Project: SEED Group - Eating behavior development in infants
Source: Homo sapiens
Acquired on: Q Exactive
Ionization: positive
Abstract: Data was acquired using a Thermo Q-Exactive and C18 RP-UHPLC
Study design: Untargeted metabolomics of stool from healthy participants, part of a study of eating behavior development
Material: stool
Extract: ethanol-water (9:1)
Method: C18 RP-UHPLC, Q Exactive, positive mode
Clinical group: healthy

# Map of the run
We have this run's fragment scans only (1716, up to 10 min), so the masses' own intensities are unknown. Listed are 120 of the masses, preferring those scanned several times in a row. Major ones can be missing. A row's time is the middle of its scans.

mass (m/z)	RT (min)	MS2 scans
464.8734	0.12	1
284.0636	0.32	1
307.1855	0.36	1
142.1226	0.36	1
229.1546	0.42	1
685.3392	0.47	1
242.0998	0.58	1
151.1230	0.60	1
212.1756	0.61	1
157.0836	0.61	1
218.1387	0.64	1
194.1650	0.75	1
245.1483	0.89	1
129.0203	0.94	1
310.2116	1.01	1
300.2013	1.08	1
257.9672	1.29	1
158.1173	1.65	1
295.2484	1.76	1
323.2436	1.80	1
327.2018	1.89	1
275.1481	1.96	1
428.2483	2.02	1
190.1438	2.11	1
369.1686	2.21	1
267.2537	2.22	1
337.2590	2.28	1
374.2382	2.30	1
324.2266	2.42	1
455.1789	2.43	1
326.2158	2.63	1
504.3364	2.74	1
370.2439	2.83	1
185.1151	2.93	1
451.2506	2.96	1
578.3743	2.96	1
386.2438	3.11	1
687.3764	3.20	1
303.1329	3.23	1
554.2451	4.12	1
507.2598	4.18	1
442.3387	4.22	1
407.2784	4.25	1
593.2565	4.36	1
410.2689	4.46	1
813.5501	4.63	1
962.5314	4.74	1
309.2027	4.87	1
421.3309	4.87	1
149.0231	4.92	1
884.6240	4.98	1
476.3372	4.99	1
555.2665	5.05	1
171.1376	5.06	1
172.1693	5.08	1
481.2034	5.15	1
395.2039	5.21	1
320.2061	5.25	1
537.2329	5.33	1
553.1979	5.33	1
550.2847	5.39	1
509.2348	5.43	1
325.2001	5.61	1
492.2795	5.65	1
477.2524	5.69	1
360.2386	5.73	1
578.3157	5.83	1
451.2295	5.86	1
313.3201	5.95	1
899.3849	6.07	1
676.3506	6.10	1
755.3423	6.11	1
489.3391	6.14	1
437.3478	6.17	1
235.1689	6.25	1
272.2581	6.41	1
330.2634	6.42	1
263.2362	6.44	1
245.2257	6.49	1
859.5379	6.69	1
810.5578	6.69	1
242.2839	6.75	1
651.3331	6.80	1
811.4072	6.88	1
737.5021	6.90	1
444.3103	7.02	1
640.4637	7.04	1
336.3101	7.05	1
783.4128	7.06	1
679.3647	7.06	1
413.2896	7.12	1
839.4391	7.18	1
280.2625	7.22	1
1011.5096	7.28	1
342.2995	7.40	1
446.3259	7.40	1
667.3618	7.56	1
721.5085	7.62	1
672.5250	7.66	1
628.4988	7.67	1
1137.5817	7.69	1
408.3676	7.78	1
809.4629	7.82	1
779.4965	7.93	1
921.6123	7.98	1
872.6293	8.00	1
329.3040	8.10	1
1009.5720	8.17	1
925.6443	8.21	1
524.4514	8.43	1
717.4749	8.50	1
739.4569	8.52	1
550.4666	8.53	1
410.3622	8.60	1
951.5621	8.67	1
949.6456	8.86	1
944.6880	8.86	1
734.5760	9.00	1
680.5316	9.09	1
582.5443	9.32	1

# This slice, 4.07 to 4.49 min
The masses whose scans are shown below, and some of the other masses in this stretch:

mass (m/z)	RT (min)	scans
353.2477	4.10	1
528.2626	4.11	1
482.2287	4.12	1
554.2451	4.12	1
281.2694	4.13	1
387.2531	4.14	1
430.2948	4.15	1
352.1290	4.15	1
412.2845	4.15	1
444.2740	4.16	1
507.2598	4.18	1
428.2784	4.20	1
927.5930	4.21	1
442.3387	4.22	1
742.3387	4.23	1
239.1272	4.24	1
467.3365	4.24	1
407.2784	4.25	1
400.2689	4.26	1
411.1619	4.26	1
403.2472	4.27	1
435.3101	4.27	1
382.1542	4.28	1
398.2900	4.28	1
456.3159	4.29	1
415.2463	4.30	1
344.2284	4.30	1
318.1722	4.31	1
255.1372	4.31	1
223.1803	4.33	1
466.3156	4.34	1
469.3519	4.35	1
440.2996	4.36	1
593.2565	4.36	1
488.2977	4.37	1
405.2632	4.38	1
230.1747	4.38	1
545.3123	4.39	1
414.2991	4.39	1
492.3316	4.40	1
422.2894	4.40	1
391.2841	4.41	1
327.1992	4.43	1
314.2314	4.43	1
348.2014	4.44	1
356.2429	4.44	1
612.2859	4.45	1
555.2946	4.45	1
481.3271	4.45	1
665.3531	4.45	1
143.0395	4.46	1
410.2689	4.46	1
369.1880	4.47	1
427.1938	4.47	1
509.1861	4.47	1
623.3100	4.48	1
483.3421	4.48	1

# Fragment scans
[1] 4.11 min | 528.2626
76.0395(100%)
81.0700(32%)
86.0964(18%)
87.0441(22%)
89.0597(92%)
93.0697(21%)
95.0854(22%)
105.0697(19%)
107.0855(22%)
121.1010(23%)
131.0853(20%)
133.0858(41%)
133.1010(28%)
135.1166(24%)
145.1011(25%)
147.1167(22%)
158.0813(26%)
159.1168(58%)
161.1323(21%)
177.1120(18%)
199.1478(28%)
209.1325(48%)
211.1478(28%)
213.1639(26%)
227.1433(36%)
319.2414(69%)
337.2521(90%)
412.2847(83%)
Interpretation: Small ions: 161.1323 C12H17+, 159.1168 C12H15+, 158.0813 C7H12NO3+, 147.1167 C11H15+, 145.1011 C11H13+, 135.1166 C10H15+, 131.0853 C10H11+, 107.0855 C8H11+, 105.0697 C8H9+, 95.0854 C7H11+, 93.0697 C7H9+, 89.0597 C4H9O2+, 87.0441 C4H7O2+, 86.0964 C5H12N+, 81.0700 C6H9+, 76.0395 C2H6NO2+. Ranked ion formulas (unconfirmed): C26H44NO6P2+ 0.35.

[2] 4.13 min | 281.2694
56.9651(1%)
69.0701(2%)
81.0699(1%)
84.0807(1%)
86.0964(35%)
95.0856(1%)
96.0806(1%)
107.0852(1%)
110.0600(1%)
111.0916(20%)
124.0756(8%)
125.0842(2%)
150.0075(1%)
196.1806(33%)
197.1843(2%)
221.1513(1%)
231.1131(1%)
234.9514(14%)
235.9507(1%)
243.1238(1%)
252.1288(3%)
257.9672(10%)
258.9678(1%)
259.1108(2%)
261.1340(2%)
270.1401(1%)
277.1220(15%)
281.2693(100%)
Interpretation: Small ions: 111.0916 C6H11N2+, 86.0964 C5H12N+, 69.0701 C5H9+. Ranked ion formulas (unconfirmed): C16H33N4+ 0.08.

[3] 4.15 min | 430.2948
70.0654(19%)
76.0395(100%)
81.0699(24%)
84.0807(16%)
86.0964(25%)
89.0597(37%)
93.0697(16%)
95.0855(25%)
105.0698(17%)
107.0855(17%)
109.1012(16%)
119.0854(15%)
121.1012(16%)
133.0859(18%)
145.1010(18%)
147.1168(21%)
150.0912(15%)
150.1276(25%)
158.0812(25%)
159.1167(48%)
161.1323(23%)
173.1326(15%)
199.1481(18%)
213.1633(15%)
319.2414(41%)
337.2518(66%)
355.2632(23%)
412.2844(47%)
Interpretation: Likely glycohyocholic acid, CC(CCC(=O)NCC(=O)O)C1CCC2C3C(O)C(O)C4CC(O)CCC4(C)C3CCC12C or a close isomer (C26H43NO6, [M+H-2H2O]+). Likely class: Steroids and steroid derivatives.
Peak formulas, by exact mass:
- 412.2844: C26H38NO3+ (loss of H2O)
- 355.2632: C24H35O2+ (loss of C2H5NO2)
- 337.2518: C24H33O+ (loss of C2H7NO3)
- 319.2414: C24H31+
- 213.1633: C16H21+
- 199.1481: C15H19+
- 173.1326: C13H17+
- 161.1323: C12H17+
- 159.1167: C12H15+
- 158.0812: C7H12NO3+
- 150.1276: C10H16N+
- 150.0912: C9H12NO+
- 147.1168: C11H15+
- 145.1010: C11H13+
- 119.0854: C9H11+
- 109.1012: C8H13+
- 107.0855: C8H11+
- 105.0698: C8H9+
- 95.0855: C7H11+
- 93.0697: C7H9+
- 86.0964: C5H12N+
- 84.0807: C5H10N+
- 81.0699: C6H9+
- 76.0395: C2H6NO2+
- 70.0654: C4H8N+
Chance of each structure for C26H43NO6 [M+H-2H2O]+:
- glycohyocholic acid, CC(CCC(=O)NCC(=O)O)C1CCC2C3C(O)C(O)C4CC(O)CCC4(C)C3CCC12C (0.50)
- other (0.50)

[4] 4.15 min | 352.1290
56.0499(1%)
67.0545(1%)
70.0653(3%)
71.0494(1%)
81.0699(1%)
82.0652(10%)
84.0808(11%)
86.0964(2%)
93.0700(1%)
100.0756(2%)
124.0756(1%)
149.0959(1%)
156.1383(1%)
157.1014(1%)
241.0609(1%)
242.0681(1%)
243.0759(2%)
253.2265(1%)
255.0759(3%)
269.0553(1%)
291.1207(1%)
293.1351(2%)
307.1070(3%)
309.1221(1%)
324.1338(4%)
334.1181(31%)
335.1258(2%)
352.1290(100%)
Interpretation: Likely formula C19H17N3O4 ([M+H]+, ion C19H18N3O4+).
Peak formulas, by exact mass:
- 352.1290: precursor
- 334.1181: C19H16N3O3+ (loss of H2O)
- 324.1338: C18H18N3O3+ (loss of CO)
- 309.1221: C18H17N2O3+ (loss of HNCO)
- 307.1070: C18H15N2O3+ (loss of CH3NO)
- 255.0759: C14H11N2O3+ (loss of C5H7NO)
- 243.0759: C13H11N2O3+
- 241.0609: C13H9N2O3+
- 124.0756: C7H10NO+
- 100.0756: C5H10NO+
- 84.0808: C5H10N+
- 82.0652: C5H8N+
- 70.0653: C4H8N+

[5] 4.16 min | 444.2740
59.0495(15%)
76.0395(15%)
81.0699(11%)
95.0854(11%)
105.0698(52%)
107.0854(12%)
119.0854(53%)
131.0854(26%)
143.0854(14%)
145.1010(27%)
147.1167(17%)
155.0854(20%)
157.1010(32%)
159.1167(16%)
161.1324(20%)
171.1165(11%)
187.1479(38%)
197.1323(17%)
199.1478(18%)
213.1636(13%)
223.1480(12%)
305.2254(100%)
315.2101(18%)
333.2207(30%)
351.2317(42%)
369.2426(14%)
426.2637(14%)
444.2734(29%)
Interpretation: Best ion formula, uncertain: C26H38NO5+.
Peak formulas, by exact mass:
- 444.2734: precursor
- 426.2637: C26H36NO4+ (loss of H2O)
- 369.2426: C24H33O3+ (loss of C2H5NO2)
- 351.2317: C24H31O2+ (loss of C2H7NO3)
- 333.2207: C24H29O+
- 315.2101: C24H27+
- 305.2254: C23H29+
- 223.1480: C17H19+
- 213.1636: C16H21+
- 199.1478: C15H19+
- 197.1323: C15H17+
- 187.1479: C14H19+
- 171.1165: C13H15+
- 161.1324: C12H17+
- 159.1167: C12H15+
- 157.1010: C12H13+
- 155.0854: C12H11+
- 147.1167: C11H15+
- 145.1010: C11H13+
- 143.0854: C11H11+
- 131.0854: C10H11+
- 119.0854: C9H11+
- 107.0854: C8H11+
- 105.0698: C8H9+
- 95.0854: C7H11+
- 81.0699: C6H9+
- 76.0395: C2H6NO2+
- 59.0495: C3H7O+

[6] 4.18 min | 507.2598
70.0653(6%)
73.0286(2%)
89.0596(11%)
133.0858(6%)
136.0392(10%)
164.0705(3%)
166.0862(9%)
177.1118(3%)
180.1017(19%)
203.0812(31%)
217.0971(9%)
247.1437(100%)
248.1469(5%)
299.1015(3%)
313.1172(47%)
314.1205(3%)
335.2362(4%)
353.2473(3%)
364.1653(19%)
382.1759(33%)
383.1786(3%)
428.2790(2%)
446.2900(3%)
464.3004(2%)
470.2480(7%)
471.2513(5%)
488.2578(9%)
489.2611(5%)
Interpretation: Best ion formula, uncertain: C28H35N4O5+.
Peak formulas, by exact mass:
- 382.1759: C21H24N3O4+
- 364.1653: C21H22N3O3+
- 313.1172: C17H17N2O4+
- 247.1437: C14H19N2O2+
- 217.0971: C12H13N2O2+
- 203.0812: C11H11N2O2+
- 180.1017: C10H14NO2+
- 166.0862: C9H12NO2+
- 136.0392: C7H6NO2+
- 70.0653: C4H8N+

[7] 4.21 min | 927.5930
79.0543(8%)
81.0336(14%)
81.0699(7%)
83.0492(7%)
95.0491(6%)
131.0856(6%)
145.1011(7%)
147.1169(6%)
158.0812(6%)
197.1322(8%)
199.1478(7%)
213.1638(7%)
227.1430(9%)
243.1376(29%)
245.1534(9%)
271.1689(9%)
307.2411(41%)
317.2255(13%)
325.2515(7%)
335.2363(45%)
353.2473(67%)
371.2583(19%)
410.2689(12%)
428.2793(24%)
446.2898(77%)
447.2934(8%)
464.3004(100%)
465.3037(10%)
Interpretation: The ion is C52H83N2O12+.
Peak formulas, by exact mass:
- 464.3004: C26H42NO6+
- 446.2898: C26H40NO5+
- 428.2793: C26H38NO4+
- 410.2689: C26H36NO3+
- 371.2583: C24H35O3+
- 353.2473: C24H33O2+
- 335.2363: C24H31O+
- 325.2515: C23H33O+
- 317.2255: C24H29+
- 307.2411: C23H31+
- 271.1689: C18H23O2+
- 245.1534: C16H21O2+
- 243.1376: C16H19O2+
- 227.1430: C16H19O+
- 213.1638: C16H21+
- 199.1478: C15H19+
- 197.1322: C15H17+
- 158.0812: C7H12NO3+
- 147.1169: C11H15+
- 145.1011: C11H13+
- 131.0856: C10H11+
- 95.0491: C6H7O+
- 83.0492: C5H7O+
- 81.0699: C6H9+
- 81.0336: C5H5O+
- 79.0543: C6H7+

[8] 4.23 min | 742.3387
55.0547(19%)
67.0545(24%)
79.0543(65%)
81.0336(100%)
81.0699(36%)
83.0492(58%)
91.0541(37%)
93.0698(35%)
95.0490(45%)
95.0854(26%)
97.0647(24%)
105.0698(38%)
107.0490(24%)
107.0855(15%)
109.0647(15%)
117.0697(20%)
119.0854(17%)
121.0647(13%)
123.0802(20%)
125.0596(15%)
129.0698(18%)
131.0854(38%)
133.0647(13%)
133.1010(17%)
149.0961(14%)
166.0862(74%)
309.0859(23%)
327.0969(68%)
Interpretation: Small ions: 149.0961 C10H13O+, 131.0854 C10H11+, 129.0698 C10H9+, 125.0596 C7H9O2+, 119.0854 C9H11+, 117.0697 C9H9+, 109.0647 C7H9O+, 107.0855 C8H11+, 105.0698 C8H9+, 97.0647 C6H9O+, 95.0854 C7H11+, 95.0490 C6H7O+, 93.0698 C7H9+, 91.0541 C7H7+, 83.0492 C5H7O+, 81.0699 C6H9+, 81.0336 C5H5O+, 79.0543 C6H7+, 67.0545 C5H7+, 55.0547 C4H7+. Ranked ion formulas (unconfirmed): C34H52N3O15+ 0.10.

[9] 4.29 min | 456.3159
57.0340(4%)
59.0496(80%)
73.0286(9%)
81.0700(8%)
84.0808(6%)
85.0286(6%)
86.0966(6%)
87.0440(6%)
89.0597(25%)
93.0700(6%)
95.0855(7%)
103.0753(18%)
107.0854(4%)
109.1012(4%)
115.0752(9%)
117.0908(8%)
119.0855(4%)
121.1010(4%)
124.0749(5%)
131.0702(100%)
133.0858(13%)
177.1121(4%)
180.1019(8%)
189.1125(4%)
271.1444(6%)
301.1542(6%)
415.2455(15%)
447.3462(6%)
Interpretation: Likely formula C21H42O9 ([M+NH4]+, ion C21H46NO9+).
Peak formulas, by exact mass:
- 189.1125: C9H17O4+
- 180.1019: C10H14NO2+
- 177.1121: C8H17O4+
- 131.0702: C6H11O3+
- 117.0908: C6H13O2+
- 115.0752: C6H11O2+
- 103.0753: C5H11O2+
- 95.0855: C7H11+
- 93.0700: C7H9+
- 89.0597: C4H9O2+
- 87.0440: C4H7O2+
- 85.0286: C4H5O2+
- 81.0700: C6H9+
- 73.0286: C3H5O2+
- 59.0496: C3H7O+
Chance of each structure for C21H42O9 [M+NH4]+:
- CC(O)COC(C)COC(C)COC(C)COC(C)COC(C)COCCC(=O)O (0.08)
- CC(O)COC(C)COC(C)COC(C)COC(C)COC(C)COC(C)C(=O)O (in silico) (0.06)
- other (0.86)

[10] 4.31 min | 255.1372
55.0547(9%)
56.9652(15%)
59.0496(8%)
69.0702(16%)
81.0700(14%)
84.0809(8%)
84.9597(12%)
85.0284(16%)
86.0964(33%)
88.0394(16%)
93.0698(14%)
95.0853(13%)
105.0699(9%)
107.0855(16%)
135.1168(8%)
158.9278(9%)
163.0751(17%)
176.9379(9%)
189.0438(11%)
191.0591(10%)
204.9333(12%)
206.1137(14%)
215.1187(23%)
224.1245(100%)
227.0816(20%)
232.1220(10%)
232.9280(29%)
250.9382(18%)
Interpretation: Small ions: 135.1168 C10H15+, 107.0855 C8H11+, 105.0699 C8H9+, 95.0853 C7H11+, 93.0698 C7H9+, 86.0964 C5H12N+, 85.0284 C4H5O2+, 84.0809 C5H10N+, 81.0700 C6H9+, 69.0702 C5H9+, 59.0496 C3H7O+, 55.0547 C4H7+.

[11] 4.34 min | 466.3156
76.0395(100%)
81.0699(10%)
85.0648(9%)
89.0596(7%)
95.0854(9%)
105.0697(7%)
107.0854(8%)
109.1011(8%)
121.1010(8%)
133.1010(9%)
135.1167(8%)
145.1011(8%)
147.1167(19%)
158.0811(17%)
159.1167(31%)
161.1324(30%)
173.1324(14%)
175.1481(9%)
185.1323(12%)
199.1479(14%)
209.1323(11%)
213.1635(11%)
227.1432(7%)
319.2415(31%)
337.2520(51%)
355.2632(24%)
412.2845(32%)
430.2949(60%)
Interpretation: Tentatively glycohyocholic acid, CC(CCC(=O)NCC(=O)O)C1CCC2C3C(O)C(O)C4CC(O)CCC4(C)C3CCC12C (C26H43NO6, [M+H]+). Likely class: Steroids and steroid derivatives.
Peak formulas, by exact mass:
- 430.2949: C26H40NO4+ (loss of 2 H2O)
- 412.2845: C26H38NO3+ (loss of 3 H2O)
- 355.2632: C24H35O2+
- 337.2520: C24H33O+
- 319.2415: C24H31+
- 227.1432: C16H19O+
- 213.1635: C16H21+
- 209.1323: C16H17+
- 199.1479: C15H19+
- 185.1323: C14H17+
- 175.1481: C13H19+
- 173.1324: C13H17+
- 161.1324: C12H17+
- 159.1167: C12H15+
- 158.0811: C7H12NO3+
- 147.1167: C11H15+
- 145.1011: C11H13+
- 135.1167: C10H15+
- 109.1011: C8H13+
- 107.0854: C8H11+
- 105.0697: C8H9+
- 95.0854: C7H11+
- 85.0648: C5H9O+
- 81.0699: C6H9+
- 76.0395: C2H6NO2+
Chance of each structure for C26H43NO6 [M+H]+:
- glycohyocholic acid, CC(CCC(=O)NCC(=O)O)C1CCC2C3C(O)C(O)C4CC(O)CCC4(C)C3CCC12C (0.69)
- other (0.31)

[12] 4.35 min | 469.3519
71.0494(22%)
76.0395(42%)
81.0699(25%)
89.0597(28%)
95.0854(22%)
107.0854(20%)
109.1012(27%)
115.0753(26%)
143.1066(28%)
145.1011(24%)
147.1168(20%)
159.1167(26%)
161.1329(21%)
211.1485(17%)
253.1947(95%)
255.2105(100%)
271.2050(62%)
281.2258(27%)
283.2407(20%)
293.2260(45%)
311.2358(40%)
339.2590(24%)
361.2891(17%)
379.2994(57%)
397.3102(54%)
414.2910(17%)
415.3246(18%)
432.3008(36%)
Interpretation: Likely formula C27H48O6 ([M+H]+, ion C27H49O6+). Likely class: Steroids and steroid derivatives.
Peak formulas, by exact mass:
- 397.3102: C27H41O2+
- 379.2994: C27H39O+
- 255.2105: C19H27+
- 253.1947: C19H25+
- 211.1485: C16H19+
- 161.1329: C12H17+
- 159.1167: C12H15+
- 147.1168: C11H15+
- 145.1011: C11H13+
- 143.1066: C8H15O2+
- 115.0753: C6H11O2+
- 109.1012: C8H13+
- 107.0854: C8H11+
- 95.0854: C7H11+
- 81.0699: C6H9+
- 71.0494: C4H7O+

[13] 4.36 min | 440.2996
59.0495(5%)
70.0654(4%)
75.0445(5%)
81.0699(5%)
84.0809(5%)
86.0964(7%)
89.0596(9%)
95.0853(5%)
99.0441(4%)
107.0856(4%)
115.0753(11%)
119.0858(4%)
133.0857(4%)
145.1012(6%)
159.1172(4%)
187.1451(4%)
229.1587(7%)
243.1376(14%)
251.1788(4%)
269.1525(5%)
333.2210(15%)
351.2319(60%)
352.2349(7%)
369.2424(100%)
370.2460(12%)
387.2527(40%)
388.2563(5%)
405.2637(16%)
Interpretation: Likely formula C24H38O6 ([M+NH4]+, ion C24H42NO6+). Likely class: Steroids and steroid derivatives.
Peak formulas, by exact mass:
- 405.2637: C24H37O5+ (loss of H2O + NH3)
- 387.2527: C24H35O4+ (loss of 2 H2O + NH3)
- 369.2424: C24H33O3+
- 351.2319: C24H31O2+
- 229.1587: C16H21O+
- 159.1172: C12H15+
- 145.1012: C11H13+
- 115.0753: C6H11O2+
- 107.0856: C8H11+
- 95.0853: C7H11+
- 81.0699: C6H9+
- 75.0445: C3H7O2+
- 59.0495: C3H7O+
Chance of each structure for C24H38O6 [M+NH4]+:
- CC(CCC(=O)O)C1CCC2C3C(=O)C(O)C4CC(O)CCC4(C)C3CC(O)C12C (0.16)
- CC(CCC(=O)O)C1CCC2C3C(O)CC4CC(O)CCC4(C)C3C(=O)C(O)C12C (0.14)
- CC(CCC(=O)O)C1CCC2C3C(O)CC4CC(O)CCC4(C)C3CC(=O)OC12C (0.04)
- CC(CCC(=O)O)C1CCC2C3C(O)CC4CC(O)CCC4(C)C3(O)CC(=O)C12C (0.04)
- other (0.62)

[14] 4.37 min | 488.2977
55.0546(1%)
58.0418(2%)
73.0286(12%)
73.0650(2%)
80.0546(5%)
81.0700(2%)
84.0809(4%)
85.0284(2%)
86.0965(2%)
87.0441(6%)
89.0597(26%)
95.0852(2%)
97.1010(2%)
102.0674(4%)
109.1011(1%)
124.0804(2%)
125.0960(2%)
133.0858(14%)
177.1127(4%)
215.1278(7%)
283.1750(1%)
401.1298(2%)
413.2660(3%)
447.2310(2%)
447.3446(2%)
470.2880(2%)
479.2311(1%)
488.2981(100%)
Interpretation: Elutes with scan 11, and together they fit one molecule, C26H43NO6, as [M+H]+ there and [M+Na]+ here. The ion is then C26H43NNaO6+.
Peak formulas, by exact mass:
- 488.2981: precursor
- 470.2880: C26H41NNaO5+ (loss of H2O)
- 413.2660: C24H38NaO4+ (loss of C2H5NO2)
- 215.1278: C11H19O4+
- 125.0960: C8H13O+
- 109.1011: C8H13+
- 97.1010: C7H13+
- 95.0852: C7H11+
- 87.0441: C4H7O2+
- 86.0965: C5H12N+
- 85.0284: C4H5O2+
- 84.0809: C5H10N+
- 81.0700: C6H9+
- 73.0650: C4H9O+
- 73.0286: C3H5O2+
- 55.0546: C4H7+

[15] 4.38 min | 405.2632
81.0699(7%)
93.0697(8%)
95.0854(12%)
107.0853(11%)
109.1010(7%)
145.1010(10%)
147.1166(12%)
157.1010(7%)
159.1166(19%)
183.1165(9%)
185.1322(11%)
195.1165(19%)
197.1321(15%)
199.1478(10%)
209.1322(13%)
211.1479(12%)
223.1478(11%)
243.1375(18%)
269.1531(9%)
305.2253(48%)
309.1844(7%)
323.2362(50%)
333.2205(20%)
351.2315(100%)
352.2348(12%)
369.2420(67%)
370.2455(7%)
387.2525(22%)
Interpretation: Appears at about the same time as scan 13, and together they fit one molecule, C24H38O6, as [M+NH4]+ there and [M+H-H2O]+ here. Going by this scan only: C24H36O5, seen as [M+H]+. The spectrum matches 3a-7,12-diketo-cholanic-acid, C1CC(C(C)CCC(=O)O)C2(C)C(=O)CC3C(C(=O)CC4CC(O)CCC43C)C12 (MSI level 2).
Peak formulas, by exact mass:
- 387.2525: C24H35O4+ (loss of H2O)
- 369.2420: C24H33O3+ (loss of 2 H2O)
- 351.2315: C24H31O2+ (loss of 3 H2O)
- 323.2362: C23H31O+
- 309.1844: C21H25O2+
- 305.2253: C23H29+
- 243.1375: C16H19O2+
- 211.1479: C16H19+
- 209.1322: C16H17+
- 199.1478: C15H19+
- 197.1321: C15H17+
- 195.1165: C15H15+
- 185.1322: C14H17+
- 183.1165: C14H15+
- 159.1166: C12H15+
- 157.1010: C12H13+
- 147.1166: C11H15+
- 145.1010: C11H13+
- 109.1010: C8H13+
- 107.0853: C8H11+
- 95.0854: C7H11+
- 93.0697: C7H9+

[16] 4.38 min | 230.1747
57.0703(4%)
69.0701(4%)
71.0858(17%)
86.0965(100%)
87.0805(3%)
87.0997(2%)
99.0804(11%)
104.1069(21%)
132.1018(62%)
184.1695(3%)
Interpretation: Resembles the [M+H]+ spectrum of Leu-C7:0 (CCCCCCC(=O)NC(CC(C)C)C(=O)O, m/z 244.1907); the precursor differs by -CH2. (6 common, 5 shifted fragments) So [M+H]+ of C12H23NO3. Reads as one CH2 fewer (demethylated form or lower homolog).
Peak formulas, by exact mass:
- 184.1695: C11H22NO+ (loss of CH2O2)
- 132.1018: C6H14NO2+ (loss of C6H10O)
- 99.0804: C6H11O+
- 86.0965: C5H12N+
- 71.0858: C5H11+
- 69.0701: C5H9+
- 57.0703: C4H9+

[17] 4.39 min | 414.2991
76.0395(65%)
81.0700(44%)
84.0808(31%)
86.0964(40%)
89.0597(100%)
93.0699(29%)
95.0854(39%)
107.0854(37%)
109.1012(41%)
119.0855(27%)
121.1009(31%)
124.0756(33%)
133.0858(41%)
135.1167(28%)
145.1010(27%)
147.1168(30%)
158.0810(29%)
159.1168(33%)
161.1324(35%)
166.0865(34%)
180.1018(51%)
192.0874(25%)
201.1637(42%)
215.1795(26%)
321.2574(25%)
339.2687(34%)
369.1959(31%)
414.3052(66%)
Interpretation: Neutral losses: C2H5NO2 to 339.2687. Small ions: 161.1324 C12H17+, 159.1168 C12H15+, 147.1168 C11H15+, 145.1010 C11H13+, 135.1167 C10H15+, 124.0756 C7H10NO+, 119.0855 C9H11+, 109.1012 C8H13+, 107.0854 C8H11+, 95.0854 C7H11+, 93.0699 C7H9+, 89.0597 C4H9O2+, 86.0964 C5H12N+, 84.0808 C5H10N+, 81.0700 C6H9+, 76.0395 C2H6NO2+. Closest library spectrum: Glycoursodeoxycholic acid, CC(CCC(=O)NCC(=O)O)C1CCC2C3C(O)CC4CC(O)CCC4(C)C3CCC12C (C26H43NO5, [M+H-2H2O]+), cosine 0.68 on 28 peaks; too weak to name it.

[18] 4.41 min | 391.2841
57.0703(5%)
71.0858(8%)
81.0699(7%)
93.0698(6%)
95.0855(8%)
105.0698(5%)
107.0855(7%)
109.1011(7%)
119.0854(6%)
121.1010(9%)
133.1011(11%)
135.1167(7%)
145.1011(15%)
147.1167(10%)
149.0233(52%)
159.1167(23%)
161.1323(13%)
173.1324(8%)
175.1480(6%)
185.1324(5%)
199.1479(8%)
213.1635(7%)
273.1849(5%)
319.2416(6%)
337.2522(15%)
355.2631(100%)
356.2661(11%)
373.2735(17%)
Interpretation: The ion is C24H39O4+.
Peak formulas, by exact mass:
- 373.2735: C24H37O3+ (loss of H2O)
- 355.2631: C24H35O2+ (loss of 2 H2O)
- 337.2522: C24H33O+ (loss of 3 H2O)
- 319.2416: C24H31+
- 273.1849: C18H25O2+
- 213.1635: C16H21+
- 199.1479: C15H19+
- 185.1324: C14H17+
- 175.1480: C13H19+
- 173.1324: C13H17+
- 161.1323: C12H17+
- 159.1167: C12H15+
- 149.0233: C8H5O3+
- 147.1167: C11H15+
- 145.1011: C11H13+
- 135.1167: C10H15+
- 119.0854: C9H11+
- 109.1011: C8H13+
- 107.0855: C8H11+
- 105.0698: C8H9+
- 95.0855: C7H11+
- 93.0698: C7H9+
- 81.0699: C6H9+
- 71.0858: C5H11+
- 57.0703: C4H9+

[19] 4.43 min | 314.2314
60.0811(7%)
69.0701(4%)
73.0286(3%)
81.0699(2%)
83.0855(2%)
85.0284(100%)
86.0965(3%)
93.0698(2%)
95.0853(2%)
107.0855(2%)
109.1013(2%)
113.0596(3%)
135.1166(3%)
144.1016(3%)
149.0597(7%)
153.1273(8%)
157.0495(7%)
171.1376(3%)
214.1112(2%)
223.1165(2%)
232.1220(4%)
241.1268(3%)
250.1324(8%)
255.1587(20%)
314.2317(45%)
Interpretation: [M+H]+ of CAR 10:1, C17H31NO4 (rule-based lipid annotation).
Peak formulas, by exact mass:
- 314.2317: precursor
- 255.1587: C14H23O4+ (loss of C3H9N)
- 157.0495: C7H9O4+
- 153.1273: C10H17O+
- 149.0597: C9H9O2+
- 85.0284: C4H5O2+
- 69.0701: C5H9+
- 60.0811: C3H10N+

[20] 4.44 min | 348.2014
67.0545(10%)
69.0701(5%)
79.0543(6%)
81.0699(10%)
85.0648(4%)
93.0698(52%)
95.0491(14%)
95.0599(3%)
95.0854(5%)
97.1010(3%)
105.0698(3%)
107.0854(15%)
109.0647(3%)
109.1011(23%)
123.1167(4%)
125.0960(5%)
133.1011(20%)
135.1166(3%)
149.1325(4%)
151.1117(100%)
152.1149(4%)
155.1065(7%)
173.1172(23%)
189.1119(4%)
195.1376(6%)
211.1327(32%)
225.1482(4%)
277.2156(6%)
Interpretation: Likely formula C16H26O7 ([M+NH4]+, ion C16H30NO7+).
Peak formulas, by exact mass:
- 225.1482: C13H21O3+
- 211.1327: C12H19O3+
- 195.1376: C12H19O2+
- 189.1119: C9H17O4+
- 173.1172: C9H17O3+
- 155.1065: C9H15O2+
- 151.1117: C10H15O+
- 149.1325: C11H17+
- 125.0960: C8H13O+
- 123.1167: C9H15+
- 109.1011: C8H13+
- 107.0854: C8H11+
- 95.0854: C7H11+
- 95.0491: C6H7O+
- 93.0698: C7H9+
- 81.0699: C6H9+
- 79.0543: C6H7+
- 69.0701: C5H9+
- 67.0545: C5H7+

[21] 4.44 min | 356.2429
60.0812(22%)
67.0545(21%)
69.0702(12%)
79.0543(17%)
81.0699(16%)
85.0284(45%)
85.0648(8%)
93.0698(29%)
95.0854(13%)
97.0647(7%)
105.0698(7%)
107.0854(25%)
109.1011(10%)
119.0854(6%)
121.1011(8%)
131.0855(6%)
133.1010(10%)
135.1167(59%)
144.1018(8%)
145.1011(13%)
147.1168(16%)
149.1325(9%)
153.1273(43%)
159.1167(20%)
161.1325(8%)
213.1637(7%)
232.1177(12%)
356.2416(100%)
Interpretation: [M+H]+ of CAR 12:2;O, C19H33NO5 (rule-based lipid annotation).
Peak formulas, by exact mass:
- 356.2416: precursor
- 232.1177: C10H18NO5+
- 213.1637: C16H21+
- 161.1325: C12H17+
- 159.1167: C12H15+
- 153.1273: C10H17O+
- 149.1325: C11H17+
- 147.1168: C11H15+
- 145.1011: C11H13+
- 144.1018: C7H14NO2+
- 135.1167: C10H15+
- 131.0855: C10H11+
- 119.0854: C9H11+
- 109.1011: C8H13+
- 107.0854: C8H11+
- 105.0698: C8H9+
- 97.0647: C6H9O+
- 95.0854: C7H11+
- 93.0698: C7H9+
- 85.0648: C5H9O+
- 85.0284: C4H5O2+
- 81.0699: C6H9+
- 79.0543: C6H7+
- 69.0702: C5H9+
- 67.0545: C5H7+
- 60.0812: C3H10N+

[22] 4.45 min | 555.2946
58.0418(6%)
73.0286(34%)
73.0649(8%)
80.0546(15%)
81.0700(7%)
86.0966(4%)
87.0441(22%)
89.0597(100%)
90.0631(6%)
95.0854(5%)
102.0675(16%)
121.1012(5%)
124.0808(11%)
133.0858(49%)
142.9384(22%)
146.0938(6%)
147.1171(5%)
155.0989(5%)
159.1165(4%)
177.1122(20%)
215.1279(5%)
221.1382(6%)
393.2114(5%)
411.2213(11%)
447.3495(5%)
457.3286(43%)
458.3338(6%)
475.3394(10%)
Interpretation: Best ion formula, uncertain: C30H44NaO8+. Another ion of the same compound would help confirm this.
Peak formulas, by exact mass:
- 215.1279: C11H19O4+
- 159.1165: C12H15+
- 147.1171: C11H15+
- 95.0854: C7H11+
- 87.0441: C4H7O2+
- 81.0700: C6H9+
- 73.0649: C4H9O+
- 73.0286: C3H5O2+

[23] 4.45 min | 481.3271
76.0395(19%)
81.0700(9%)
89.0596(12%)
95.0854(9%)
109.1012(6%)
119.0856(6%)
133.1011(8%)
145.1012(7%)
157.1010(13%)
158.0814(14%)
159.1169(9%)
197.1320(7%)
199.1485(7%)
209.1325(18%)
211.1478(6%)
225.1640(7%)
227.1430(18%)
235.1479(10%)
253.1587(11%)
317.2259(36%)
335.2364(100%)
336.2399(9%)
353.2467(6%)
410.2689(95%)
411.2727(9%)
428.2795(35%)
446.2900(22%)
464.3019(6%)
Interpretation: Likely formula C26H41NO6 ([M+NH4]+, ion C26H45N2O6+). Likely class: Steroids and steroid derivatives.
Peak formulas, by exact mass:
- 464.3019: C26H42NO6+ (loss of NH3)
- 446.2900: C26H40NO5+ (loss of H2O + NH3)
- 428.2795: C26H38NO4+ (loss of 2 H2O + NH3)
- 410.2689: C26H36NO3+
- 353.2467: C24H33O2+
- 335.2364: C24H31O+
- 317.2259: C24H29+
- 253.1587: C18H21O+
- 235.1479: C18H19+
- 227.1430: C16H19O+
- 225.1640: C17H21+
- 211.1478: C16H19+
- 209.1325: C16H17+
- 199.1485: C15H19+
- 197.1320: C15H17+
- 159.1169: C12H15+
- 158.0814: C7H12NO3+
- 157.1010: C12H13+
- 145.1012: C11H13+
- 119.0856: C9H11+
- 109.1012: C8H13+
- 95.0854: C7H11+
- 81.0700: C6H9+
- 76.0395: C2H6NO2+
Chance of each structure for C26H41NO6 [M+NH4]+:
- 7-oxo-glycodeoxycholate, CC(CCC(=O)NCC(=O)O)C1CCC2C3C(=O)CC4CC(O)CCC4(C)C3CC(O)C12C (0.28)
- other (0.72)

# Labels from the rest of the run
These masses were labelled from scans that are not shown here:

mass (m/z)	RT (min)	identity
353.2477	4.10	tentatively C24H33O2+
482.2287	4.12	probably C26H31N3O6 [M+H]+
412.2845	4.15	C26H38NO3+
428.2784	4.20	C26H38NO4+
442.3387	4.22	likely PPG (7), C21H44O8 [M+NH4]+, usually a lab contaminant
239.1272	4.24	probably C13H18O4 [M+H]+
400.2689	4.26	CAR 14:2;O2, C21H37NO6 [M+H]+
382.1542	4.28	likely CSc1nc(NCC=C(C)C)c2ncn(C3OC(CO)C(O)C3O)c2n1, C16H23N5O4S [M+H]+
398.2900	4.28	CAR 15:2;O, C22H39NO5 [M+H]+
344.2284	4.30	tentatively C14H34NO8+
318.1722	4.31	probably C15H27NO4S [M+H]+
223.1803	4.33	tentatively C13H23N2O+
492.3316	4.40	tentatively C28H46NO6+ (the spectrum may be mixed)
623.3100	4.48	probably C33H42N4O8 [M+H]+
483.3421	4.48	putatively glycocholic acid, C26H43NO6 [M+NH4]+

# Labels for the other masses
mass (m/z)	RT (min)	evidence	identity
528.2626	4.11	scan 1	unknown
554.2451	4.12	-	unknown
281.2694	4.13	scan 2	unknown
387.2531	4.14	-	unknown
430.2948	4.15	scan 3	likely glycohyocholic acid or an isomer, C26H43NO6 [M+H-2H2O]+
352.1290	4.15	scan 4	probably C19H17N3O4 [M+H]+
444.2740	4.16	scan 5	tentatively C26H38NO5+
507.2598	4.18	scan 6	tentatively C28H35N4O5+
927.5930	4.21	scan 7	C52H83N2O12+
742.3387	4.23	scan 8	unknown
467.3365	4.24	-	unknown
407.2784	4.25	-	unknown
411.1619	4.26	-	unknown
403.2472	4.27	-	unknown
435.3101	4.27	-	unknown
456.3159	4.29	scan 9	probably C21H42O9 [M+NH4]+
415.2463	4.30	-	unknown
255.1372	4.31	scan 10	unknown
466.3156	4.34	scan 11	tentatively glycohyocholic acid, C26H43NO6 [M+H]+
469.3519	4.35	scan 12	probably C27H48O6 [M+H]+
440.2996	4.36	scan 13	probably C24H38O6 [M+NH4]+
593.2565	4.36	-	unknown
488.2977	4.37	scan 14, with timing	probably [M+Na]+ of the molecule that gives 466.3156 (tentatively glycohyocholic acid)
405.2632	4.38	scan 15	putatively 3a-7,12-diketo-cholanic-acid, C24H36O5 [M+H]+
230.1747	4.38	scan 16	probably C12H23NO3 [M+H]+
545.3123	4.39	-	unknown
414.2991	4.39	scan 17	unknown
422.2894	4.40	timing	probably [M+NH4]+ of the molecule that gives 405.2632 (putatively 3a-7,12-diketo-cholanic-acid)
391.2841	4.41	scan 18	C24H39O4+
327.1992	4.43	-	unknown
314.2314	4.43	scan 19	CAR 10:1, C17H31NO4 [M+H]+
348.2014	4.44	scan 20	probably C16H26O7 [M+NH4]+
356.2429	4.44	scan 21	CAR 12:2;O, C19H33NO5 [M+H]+
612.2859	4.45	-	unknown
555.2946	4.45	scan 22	tentatively C30H44NaO8+
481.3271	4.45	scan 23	probably C26H41NO6 [M+NH4]+
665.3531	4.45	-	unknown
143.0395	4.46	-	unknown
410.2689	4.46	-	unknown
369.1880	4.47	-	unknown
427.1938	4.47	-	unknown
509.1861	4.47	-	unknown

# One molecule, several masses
- At 4.34 min, 2 masses probably come from one molecule, tentatively glycohyocholic acid (C26H43NO6): 466.3156 [M+H]+ and 488.2977 [M+Na]+.
- At 4.38 min, 2 masses probably come from one molecule, putatively 3a-7,12-diketo-cholanic-acid (C24H36O5): 405.2632 [M+H]+ and 422.2894 [M+NH4]+.